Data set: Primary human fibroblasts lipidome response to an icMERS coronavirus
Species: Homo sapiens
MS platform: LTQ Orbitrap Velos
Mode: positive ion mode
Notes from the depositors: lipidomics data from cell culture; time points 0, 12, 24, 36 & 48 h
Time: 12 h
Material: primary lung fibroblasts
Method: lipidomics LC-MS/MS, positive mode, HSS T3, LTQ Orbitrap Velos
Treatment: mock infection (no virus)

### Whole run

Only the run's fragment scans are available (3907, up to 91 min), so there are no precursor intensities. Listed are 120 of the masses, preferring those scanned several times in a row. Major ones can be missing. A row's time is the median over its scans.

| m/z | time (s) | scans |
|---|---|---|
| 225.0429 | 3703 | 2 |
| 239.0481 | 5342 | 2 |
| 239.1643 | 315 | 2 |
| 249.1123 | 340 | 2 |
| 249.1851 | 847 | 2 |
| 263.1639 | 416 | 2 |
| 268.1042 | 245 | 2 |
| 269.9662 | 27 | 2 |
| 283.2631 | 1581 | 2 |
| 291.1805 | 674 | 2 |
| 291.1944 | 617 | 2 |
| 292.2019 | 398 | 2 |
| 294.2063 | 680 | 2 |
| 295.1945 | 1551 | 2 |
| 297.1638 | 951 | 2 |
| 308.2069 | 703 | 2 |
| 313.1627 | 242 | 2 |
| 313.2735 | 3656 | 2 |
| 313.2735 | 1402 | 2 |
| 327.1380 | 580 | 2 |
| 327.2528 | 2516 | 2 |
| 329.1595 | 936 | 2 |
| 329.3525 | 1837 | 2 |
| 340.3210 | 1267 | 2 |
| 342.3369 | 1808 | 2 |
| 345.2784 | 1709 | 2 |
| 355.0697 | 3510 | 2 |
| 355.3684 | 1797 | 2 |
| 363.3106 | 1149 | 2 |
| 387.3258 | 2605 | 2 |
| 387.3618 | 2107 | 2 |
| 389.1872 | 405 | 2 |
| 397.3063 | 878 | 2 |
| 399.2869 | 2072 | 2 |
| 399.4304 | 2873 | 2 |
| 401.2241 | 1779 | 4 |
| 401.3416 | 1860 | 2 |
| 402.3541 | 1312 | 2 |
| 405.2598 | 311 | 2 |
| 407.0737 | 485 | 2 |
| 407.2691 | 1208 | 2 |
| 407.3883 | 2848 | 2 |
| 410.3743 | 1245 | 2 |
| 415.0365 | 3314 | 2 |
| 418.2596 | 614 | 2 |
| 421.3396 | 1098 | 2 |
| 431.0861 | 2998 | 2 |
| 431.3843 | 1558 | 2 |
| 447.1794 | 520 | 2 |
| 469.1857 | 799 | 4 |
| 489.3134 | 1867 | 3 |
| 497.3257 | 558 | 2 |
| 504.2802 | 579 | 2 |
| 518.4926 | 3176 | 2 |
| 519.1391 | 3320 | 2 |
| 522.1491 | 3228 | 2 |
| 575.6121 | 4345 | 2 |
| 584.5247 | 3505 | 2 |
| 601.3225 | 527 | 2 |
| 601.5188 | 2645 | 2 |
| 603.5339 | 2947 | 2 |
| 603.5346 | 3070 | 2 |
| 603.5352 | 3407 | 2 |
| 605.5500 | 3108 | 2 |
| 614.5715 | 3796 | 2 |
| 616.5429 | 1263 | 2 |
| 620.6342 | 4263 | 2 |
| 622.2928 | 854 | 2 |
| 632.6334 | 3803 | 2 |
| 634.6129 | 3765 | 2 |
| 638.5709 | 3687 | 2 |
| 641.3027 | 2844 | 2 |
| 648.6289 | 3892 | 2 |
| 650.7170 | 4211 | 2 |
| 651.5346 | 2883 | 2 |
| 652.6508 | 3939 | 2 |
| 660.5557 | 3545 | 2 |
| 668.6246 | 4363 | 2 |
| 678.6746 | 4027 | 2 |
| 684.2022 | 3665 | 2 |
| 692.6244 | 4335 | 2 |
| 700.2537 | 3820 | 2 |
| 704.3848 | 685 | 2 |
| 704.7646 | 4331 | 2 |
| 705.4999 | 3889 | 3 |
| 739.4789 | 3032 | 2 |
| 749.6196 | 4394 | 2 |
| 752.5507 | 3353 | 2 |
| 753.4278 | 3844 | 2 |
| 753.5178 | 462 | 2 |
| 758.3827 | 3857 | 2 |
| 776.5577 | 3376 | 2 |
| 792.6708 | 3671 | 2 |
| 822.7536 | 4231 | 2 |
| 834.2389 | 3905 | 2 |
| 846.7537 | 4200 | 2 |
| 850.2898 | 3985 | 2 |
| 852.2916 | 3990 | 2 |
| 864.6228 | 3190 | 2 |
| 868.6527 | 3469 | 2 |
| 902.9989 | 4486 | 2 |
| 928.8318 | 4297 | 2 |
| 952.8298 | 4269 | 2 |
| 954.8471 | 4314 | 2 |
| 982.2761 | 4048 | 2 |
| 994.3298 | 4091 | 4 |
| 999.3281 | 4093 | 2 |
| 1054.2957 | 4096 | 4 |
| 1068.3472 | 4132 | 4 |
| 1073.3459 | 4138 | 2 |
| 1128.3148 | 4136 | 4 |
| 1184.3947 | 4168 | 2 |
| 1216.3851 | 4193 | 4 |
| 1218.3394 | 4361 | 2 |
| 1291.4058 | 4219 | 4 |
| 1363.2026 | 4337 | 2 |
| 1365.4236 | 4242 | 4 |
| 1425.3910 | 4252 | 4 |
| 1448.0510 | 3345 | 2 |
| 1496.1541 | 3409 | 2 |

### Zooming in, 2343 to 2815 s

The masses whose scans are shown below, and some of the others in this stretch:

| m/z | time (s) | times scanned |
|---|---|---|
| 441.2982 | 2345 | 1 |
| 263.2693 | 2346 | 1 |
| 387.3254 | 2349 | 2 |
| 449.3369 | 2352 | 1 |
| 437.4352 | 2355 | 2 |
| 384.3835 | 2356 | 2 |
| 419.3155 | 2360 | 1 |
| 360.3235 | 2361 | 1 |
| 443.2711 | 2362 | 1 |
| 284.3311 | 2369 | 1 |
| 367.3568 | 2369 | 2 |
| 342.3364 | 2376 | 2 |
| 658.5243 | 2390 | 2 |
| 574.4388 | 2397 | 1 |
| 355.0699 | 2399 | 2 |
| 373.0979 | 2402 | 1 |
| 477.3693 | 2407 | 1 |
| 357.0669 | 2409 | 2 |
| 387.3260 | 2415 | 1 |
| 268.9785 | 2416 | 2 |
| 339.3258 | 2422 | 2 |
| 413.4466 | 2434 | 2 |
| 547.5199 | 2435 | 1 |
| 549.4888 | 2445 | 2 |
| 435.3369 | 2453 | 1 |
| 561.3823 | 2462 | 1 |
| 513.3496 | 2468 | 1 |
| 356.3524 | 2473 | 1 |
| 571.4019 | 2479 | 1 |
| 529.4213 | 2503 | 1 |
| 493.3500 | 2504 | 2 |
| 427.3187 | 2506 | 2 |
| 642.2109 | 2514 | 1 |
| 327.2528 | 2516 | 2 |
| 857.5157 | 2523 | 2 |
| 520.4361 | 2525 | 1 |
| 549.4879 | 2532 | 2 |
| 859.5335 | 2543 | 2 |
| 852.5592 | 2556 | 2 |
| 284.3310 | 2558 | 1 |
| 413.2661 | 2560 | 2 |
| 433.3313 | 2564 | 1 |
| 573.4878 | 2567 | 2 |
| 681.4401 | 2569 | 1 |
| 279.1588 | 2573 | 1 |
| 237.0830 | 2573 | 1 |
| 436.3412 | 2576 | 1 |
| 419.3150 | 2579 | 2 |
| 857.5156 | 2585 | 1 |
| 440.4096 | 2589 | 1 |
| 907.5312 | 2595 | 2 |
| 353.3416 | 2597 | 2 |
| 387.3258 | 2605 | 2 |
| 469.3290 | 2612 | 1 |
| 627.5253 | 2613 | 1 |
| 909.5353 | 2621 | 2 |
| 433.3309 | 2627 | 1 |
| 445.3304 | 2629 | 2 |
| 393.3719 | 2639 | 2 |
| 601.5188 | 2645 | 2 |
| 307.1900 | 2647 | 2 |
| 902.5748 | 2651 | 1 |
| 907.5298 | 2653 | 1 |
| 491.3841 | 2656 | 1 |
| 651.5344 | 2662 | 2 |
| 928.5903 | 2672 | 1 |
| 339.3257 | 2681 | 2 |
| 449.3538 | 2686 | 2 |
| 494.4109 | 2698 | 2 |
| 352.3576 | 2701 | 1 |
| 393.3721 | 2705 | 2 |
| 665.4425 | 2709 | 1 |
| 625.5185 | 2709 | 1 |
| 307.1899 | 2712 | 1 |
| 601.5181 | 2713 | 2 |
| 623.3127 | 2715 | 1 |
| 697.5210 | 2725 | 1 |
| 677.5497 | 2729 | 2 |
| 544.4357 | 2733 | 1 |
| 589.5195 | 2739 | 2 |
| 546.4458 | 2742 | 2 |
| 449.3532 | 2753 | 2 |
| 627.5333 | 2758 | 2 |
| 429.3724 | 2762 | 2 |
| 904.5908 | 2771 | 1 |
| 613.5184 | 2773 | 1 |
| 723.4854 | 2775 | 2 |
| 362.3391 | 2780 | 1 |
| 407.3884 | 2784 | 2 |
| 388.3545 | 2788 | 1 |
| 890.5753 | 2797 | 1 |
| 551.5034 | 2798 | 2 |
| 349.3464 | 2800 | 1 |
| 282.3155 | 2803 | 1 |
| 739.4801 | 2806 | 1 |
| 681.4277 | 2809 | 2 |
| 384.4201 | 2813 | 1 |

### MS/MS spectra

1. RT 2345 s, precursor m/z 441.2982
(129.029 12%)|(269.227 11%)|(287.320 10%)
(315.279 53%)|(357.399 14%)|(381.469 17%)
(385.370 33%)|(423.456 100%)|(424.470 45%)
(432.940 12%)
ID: Best ion formula, uncertain: C26H42NaO4+. Another ion of the same compound would help confirm this.

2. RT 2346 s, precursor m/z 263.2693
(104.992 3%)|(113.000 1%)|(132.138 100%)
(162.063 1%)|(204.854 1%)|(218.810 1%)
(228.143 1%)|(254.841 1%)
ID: Best ion formula, uncertain: C14H35N2O2+.
Assigned peaks:
132.138: C7H18NO+ (C7H17NO lost)

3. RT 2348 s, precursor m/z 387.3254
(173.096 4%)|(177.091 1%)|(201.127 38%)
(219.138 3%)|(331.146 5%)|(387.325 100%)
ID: Best ion formula, uncertain: C26H43O2+.
Assigned peaks:
173.096: C12H13O+
201.127: C14H17O+ (C12H26O lost)
219.138: C14H19O2+ (C12H24 lost)
387.325: C26H43O2+ (precursor)

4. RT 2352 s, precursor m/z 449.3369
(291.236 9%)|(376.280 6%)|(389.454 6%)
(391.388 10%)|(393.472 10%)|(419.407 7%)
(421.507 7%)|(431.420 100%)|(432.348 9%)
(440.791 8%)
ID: Best ion formula, uncertain: C26H45N2O4+. A better scan would help confirm this. Much of the strong signal is not assigned to this ion.

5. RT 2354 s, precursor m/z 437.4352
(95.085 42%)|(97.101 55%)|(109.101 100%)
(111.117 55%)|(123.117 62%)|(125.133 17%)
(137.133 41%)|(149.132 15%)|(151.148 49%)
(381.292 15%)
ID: Likely formula C29H56O2 ([M+H]+, ion C29H57O2+).
Assigned peaks:
95.085: C7H11+
97.101: C7H13+
109.101: C8H13+
111.117: C8H15+
123.117: C9H15+
125.133: C9H17+
137.133: C10H17+
149.132: C11H17+
151.148: C11H19+

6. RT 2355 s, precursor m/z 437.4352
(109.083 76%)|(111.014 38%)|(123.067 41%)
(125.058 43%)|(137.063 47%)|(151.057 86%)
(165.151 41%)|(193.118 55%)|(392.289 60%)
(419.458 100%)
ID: Composition C29H57O2+; not identified further. A better scan would help confirm this. Much of the strong signal is not assigned to this ion.

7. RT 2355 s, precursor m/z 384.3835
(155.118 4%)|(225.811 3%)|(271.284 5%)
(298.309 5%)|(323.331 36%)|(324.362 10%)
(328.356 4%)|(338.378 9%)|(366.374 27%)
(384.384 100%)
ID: Likely formula C24H49NO2 ([M+H]+, ion C24H50NO2+).
Possible structures for C24H49NO2 [M+H]+ (probability):
0.29 NAE 22:0, CCCCCCCCCCCCCCCCCCCCCC(=O)NCCO
0.71 other
Assigned peaks:
323.331: C22H43O+ (C2H7NO lost)
324.362: C22H46N+ (C2H4O2 lost)
328.356: C21H46NO+ (C3H4O lost)
338.378: C23H48N+ (CH2O2 lost)
366.374: C24H48NO+ (H2O lost)
384.384: C24H50NO2+ (precursor)

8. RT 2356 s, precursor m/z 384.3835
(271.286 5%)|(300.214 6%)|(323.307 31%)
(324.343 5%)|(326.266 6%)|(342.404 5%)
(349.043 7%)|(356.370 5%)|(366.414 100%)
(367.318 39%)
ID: Best ion formula, uncertain: C24H50NO2+. Much of the strong signal is not assigned to this ion.

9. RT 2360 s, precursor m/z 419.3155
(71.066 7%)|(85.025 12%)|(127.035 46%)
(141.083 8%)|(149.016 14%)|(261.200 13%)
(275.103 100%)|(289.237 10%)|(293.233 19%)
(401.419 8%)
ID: Composition C26H43O4+; not identified further. A better scan would help confirm this. Much of the strong signal is not assigned to this ion.

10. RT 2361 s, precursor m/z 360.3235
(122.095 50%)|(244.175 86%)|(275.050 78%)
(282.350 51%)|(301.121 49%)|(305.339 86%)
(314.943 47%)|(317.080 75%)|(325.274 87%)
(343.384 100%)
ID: Composition C22H43NNaO+; not identified further. Another ion of the same compound would help confirm this. Much of the strong signal is not assigned to this ion.

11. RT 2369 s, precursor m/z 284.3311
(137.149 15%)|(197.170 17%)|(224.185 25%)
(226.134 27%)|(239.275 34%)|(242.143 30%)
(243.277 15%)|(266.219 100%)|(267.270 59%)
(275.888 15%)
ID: Best ion formula, uncertain: C19H42N+. Much of the strong signal is not assigned to this ion.

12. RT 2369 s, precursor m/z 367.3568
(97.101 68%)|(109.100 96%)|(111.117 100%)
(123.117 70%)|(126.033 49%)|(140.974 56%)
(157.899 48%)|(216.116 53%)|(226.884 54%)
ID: A weak lead: FA 24:1, C24H46O2, [M+H]+.
Assigned peaks:
97.101: C7H13+
109.100: C8H13+
111.117: C8H15+
123.117: C9H15+

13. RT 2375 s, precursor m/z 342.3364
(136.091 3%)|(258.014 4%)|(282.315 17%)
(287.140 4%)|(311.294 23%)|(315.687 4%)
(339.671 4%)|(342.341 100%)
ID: Losses from the precursor: CH5N to 311.294, C2H4O2 to 282.315. Tentative formulas, best first: C21H44NO2+, score 0.52. The first would be C21H43NO2 as [M+H]+. If C21H44NO2+: assigned ions: 311.294 C20H39O2+, 282.315 C19H40N+. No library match.

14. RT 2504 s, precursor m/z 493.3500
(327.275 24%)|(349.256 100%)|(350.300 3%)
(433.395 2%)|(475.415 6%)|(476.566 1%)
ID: Composition C27H50NaO6+; not identified further. A better scan would help confirm this.

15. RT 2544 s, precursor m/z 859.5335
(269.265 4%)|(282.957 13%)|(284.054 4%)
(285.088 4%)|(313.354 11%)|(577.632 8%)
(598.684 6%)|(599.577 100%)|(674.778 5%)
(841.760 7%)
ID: A weak lead: PI 36:4, C45H79O13P, [M+H]+. A better scan would help confirm this.
Assigned peaks:
599.577: C41H75O2+

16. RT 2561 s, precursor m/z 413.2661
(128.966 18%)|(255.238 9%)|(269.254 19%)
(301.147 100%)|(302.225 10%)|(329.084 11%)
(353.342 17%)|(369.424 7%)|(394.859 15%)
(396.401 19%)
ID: Best ion formula, uncertain: C24H38NaO4+.

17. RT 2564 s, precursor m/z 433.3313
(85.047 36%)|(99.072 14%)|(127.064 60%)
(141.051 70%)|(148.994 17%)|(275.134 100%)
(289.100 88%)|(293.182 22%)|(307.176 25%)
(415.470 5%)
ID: Best ion formula, uncertain: C27H45O4+. A better scan would help confirm this. Much of the strong signal is not assigned to this ion.

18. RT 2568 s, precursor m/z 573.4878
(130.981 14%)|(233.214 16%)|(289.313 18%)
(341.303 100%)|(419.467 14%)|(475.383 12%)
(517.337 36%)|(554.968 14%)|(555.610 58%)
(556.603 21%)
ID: Best ion formula, uncertain: C37H65O4+. Much of the strong signal is not assigned to this ion.

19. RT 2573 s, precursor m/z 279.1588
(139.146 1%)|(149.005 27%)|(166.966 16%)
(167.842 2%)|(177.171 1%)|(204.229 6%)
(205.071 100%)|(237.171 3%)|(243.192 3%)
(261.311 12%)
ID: Composition C16H23O4+; not identified further. A better scan would help confirm this. Much of the strong signal is not assigned to this ion.

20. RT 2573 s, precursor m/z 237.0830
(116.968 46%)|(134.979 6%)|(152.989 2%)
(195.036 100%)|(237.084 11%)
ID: Reads as inorganic or metal-containing ion.

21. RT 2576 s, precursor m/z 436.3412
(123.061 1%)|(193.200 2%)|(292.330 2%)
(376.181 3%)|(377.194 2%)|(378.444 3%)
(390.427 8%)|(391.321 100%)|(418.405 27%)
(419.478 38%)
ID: Composition C26H46NO4+; not identified further.
Possible structures for C26H42O4 [M+NH4]+ (probability):
0.39 Maxacalcitol, C=C1C(=CC=C2CCCC3(C)C2CCC3C(C)OCCC(C)(C)O)CC(O)CC1O
0.05 Diisononyl phthalate, CC(C)CCCCCCOC(=O)c1ccccc1C(=O)OCCCCCCC(C)C
0.56 other
Assigned peaks:
391.321: C25H43O3+ (CH3NO lost)

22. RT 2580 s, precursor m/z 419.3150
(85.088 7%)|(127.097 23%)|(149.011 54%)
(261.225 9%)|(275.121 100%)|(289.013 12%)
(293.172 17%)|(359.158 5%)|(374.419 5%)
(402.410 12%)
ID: Composition C26H43O4+; not identified further. A better scan would help confirm this. Much of the strong signal is not assigned to this ion.

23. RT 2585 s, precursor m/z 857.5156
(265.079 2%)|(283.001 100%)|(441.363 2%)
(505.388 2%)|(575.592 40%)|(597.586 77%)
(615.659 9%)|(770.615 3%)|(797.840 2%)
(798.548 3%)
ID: Best ion formula, uncertain: C43H79NaO13P+. A better scan would help confirm this.

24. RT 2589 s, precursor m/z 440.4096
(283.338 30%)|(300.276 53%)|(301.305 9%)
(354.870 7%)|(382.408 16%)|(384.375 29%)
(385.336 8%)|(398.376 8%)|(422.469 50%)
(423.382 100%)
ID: Best ion formula, uncertain: C27H54NO3+.

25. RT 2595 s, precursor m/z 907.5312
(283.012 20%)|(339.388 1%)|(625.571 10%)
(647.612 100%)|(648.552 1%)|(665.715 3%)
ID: Likely formula C47H81O13P ([M+Na]+, ion C47H81NaO13P+). A better scan would help confirm this.

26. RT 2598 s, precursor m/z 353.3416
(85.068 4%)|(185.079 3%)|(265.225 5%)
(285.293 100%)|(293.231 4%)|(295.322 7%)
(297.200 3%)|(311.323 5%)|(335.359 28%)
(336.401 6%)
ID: Composition C23H45O2+; not identified further. A better scan would help confirm this. Much of the strong signal is not assigned to this ion.

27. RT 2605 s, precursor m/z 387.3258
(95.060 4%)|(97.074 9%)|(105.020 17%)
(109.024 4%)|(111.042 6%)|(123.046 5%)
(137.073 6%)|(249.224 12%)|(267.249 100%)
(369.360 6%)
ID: Composition C26H43O2+; not identified further. A better scan would help confirm this. Much of the strong signal is not assigned to this ion.

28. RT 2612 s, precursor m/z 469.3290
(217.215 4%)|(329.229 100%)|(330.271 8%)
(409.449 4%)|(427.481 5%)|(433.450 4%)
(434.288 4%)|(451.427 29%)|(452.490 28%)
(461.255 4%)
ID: Best ion formula, uncertain: C28H46NaO4+. A better scan would help confirm this.

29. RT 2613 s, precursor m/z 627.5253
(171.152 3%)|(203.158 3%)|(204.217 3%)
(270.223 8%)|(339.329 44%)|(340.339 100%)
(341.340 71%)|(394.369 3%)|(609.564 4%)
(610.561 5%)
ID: Best ion formula, uncertain: C41H69O4+. The selected precursor is its M+2 isotope peak.

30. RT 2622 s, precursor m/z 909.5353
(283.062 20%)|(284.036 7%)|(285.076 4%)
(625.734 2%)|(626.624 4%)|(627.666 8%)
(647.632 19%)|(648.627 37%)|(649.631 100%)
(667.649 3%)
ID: Probably PI 38:5, C47H81O13P, as [M+Na]+. The selected precursor is its M+2 isotope peak.

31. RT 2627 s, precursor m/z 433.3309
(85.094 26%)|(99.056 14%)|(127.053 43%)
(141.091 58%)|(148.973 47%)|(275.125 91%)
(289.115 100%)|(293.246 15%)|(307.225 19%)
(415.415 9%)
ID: Best ion formula, uncertain: C27H45O4+. A better scan would help confirm this. Much of the strong signal is not assigned to this ion.

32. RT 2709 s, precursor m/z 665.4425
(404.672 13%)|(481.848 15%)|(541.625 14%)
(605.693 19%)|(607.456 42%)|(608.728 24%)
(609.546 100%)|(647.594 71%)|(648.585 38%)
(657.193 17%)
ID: Best ion formula, uncertain: C39H58FN4O4+. A better scan would help confirm this. Much of the strong signal is not assigned to this ion.

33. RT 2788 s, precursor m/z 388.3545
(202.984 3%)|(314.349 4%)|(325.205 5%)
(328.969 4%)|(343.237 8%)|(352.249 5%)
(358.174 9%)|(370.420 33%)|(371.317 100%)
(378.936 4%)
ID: Composition C24H47NNaO+; not identified further. Another ion of the same compound would help confirm this.

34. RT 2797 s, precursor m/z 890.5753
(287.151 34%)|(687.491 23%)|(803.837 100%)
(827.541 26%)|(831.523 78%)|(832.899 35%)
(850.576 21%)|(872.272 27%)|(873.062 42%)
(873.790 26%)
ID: Best ion formula, uncertain: C46H85NO13P+. Another ion of the same compound would help confirm this. Much of the strong signal is not assigned to this ion.

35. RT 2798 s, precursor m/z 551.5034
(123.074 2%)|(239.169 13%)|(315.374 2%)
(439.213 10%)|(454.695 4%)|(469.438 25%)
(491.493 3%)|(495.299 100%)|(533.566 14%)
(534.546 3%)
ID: Composition C35H67O4+; not identified further. A better scan would help confirm this. Much of the strong signal is not assigned to this ion.

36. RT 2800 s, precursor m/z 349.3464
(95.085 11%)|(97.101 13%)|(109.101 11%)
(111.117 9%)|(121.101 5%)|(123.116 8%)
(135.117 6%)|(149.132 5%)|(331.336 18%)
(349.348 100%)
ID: Composition C24H45O+; not identified further.
Assigned peaks:
95.085: C7H11+
97.101: C7H13+
109.101: C8H13+
111.117: C8H15+
121.101: C9H13+
123.116: C9H15+
135.117: C10H15+
149.132: C11H17+
331.336: C24H43+ (H2O lost)
349.348: C24H45O+ (precursor)

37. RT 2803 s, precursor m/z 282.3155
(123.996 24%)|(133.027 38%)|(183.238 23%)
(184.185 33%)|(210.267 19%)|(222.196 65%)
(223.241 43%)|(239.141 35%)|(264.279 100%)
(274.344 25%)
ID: Best ion formula, uncertain: C19H40N+. A better scan would help confirm this. Much of the strong signal is not assigned to this ion.

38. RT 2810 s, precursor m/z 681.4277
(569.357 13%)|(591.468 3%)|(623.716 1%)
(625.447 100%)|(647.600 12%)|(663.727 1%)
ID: Tentative formulas, best first: C41H62O6P+, score 0.12. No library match.

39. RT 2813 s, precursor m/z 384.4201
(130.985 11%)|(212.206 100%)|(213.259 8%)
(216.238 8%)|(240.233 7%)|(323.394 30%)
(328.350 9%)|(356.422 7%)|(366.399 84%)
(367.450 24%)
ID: Best ion formula, uncertain: C25H54NO+. A better scan would help confirm this.

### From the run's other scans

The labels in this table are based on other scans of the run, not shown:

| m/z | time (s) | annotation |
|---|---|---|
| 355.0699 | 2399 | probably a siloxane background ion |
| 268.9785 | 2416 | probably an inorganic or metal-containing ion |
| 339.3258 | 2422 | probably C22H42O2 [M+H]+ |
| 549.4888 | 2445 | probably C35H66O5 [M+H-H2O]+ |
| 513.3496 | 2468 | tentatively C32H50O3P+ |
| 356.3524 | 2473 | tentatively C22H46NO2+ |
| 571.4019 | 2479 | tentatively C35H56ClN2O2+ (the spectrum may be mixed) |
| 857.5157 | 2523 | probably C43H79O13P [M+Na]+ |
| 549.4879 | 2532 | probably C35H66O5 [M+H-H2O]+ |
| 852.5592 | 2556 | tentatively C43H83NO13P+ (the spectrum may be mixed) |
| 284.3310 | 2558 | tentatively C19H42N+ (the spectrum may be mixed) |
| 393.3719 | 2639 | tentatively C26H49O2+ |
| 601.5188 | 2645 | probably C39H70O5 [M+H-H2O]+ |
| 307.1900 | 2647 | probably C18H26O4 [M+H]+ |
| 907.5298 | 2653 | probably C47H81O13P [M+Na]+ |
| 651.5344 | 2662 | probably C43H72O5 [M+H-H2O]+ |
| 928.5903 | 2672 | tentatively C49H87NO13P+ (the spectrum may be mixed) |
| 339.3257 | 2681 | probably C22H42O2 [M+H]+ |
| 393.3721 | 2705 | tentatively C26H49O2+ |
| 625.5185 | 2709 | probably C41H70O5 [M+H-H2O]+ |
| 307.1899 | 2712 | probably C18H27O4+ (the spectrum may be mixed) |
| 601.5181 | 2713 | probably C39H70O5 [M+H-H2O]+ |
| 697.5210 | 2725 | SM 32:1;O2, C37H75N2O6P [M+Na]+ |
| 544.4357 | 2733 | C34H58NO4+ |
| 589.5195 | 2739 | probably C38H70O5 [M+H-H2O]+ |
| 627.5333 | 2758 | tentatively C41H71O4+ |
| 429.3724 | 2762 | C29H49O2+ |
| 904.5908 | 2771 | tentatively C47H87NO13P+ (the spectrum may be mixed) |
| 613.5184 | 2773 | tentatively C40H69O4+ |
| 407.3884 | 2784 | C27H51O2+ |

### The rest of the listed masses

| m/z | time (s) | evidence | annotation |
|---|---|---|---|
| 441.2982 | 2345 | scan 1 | tentatively C26H42NaO4+ |
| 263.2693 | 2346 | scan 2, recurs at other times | tentatively C14H35N2O2+ (perhaps background, or a peak's tail) |
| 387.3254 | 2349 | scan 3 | tentatively C26H43O2+ |
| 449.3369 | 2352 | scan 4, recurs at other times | tentatively C26H45N2O4+ (the spectrum may be mixed) (perhaps background, or a peak's tail) |
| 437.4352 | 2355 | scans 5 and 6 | probably C29H56O2 [M+H]+ |
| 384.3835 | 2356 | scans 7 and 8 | probably C24H49NO2 [M+H]+ |
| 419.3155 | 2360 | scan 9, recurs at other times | probably C26H43O4+ (the spectrum may be mixed) (perhaps background, or a peak's tail) |
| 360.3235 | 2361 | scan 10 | probably C22H43NNaO+ (the spectrum may be mixed) |
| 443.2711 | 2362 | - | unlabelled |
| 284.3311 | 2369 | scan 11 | tentatively C19H42N+ (the spectrum may be mixed) |
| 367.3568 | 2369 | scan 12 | tentatively FA 24:1, C24H46O2 [M+H]+ |
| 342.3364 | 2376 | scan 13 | unlabelled |
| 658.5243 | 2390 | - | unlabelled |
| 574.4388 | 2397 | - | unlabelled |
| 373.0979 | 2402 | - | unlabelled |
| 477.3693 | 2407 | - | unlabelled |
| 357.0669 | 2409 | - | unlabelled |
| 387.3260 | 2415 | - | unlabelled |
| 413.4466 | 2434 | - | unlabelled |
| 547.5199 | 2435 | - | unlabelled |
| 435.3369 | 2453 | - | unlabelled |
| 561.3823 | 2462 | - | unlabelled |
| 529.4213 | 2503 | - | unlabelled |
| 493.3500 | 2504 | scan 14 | probably C27H50NaO6+ |
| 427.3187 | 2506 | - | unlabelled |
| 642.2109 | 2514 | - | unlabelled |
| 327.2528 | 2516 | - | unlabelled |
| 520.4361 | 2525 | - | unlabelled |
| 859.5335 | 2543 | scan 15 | tentatively PI 36:4, C45H79O13P [M+H]+ |
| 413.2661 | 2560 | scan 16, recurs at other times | tentatively C24H38NaO4+ (perhaps background, or a peak's tail) |
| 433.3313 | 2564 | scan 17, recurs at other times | tentatively C27H45O4+ (the spectrum may be mixed) (perhaps background, or a peak's tail) |
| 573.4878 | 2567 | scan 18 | tentatively C37H65O4+ (the spectrum may be mixed) |
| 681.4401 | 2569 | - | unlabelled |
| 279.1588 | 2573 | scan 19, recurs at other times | probably C16H23O4+ (the spectrum may be mixed) (perhaps background, or a peak's tail) |
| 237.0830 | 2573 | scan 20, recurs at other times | probably an inorganic or metal-containing ion (perhaps background, or a peak's tail) |
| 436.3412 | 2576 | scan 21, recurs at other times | C26H46NO4+ (perhaps background, or a peak's tail) |
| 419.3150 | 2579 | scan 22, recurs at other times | probably C26H43O4+ (the spectrum may be mixed) (perhaps background, or a peak's tail) |
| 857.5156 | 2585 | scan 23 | tentatively C43H79NaO13P+ |
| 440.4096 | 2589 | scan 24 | tentatively C27H54NO3+ |
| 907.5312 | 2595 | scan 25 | probably C47H81O13P [M+Na]+ |
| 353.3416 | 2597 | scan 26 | probably C23H45O2+ (the spectrum may be mixed) |
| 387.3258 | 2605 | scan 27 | probably C26H43O2+ (the spectrum may be mixed) |
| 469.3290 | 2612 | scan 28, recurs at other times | tentatively C28H46NaO4+ (perhaps background, or a peak's tail) |
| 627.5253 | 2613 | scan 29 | perhaps an isotope peak of C41H69O4+ |
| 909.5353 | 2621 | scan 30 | perhaps an isotope peak of C47H81NaO13P+ |
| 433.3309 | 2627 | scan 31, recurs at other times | tentatively C27H45O4+ (the spectrum may be mixed) (perhaps background, or a peak's tail) |
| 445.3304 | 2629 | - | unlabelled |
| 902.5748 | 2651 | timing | probably [M+NH4]+ of the molecule that gives 907.5298 (C47H81O13P) |
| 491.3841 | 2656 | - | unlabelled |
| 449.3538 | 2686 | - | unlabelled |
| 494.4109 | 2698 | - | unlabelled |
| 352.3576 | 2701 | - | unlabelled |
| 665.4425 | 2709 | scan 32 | tentatively C39H58FN4O4+ (the spectrum may be mixed) |
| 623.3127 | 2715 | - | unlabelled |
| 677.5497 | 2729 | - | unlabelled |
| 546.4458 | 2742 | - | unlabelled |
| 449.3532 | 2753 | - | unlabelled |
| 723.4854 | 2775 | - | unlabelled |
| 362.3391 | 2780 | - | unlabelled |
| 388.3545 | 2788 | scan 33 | probably C24H47NNaO+ |
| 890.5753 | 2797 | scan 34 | tentatively C46H85NO13P+ (the spectrum may be mixed) |
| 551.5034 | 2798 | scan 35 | probably C35H67O4+ (the spectrum may be mixed) |
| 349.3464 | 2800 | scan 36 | C24H45O+ |
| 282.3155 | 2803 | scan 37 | tentatively C19H40N+ (the spectrum may be mixed) |
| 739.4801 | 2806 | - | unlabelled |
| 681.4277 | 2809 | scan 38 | unlabelled |
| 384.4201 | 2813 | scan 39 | tentatively C25H54NO+ |

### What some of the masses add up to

- At 2653 s, 2 masses probably come from one molecule, C47H81O13P: 907.5298 [M+Na]+ and 902.5748 [M+NH4]+.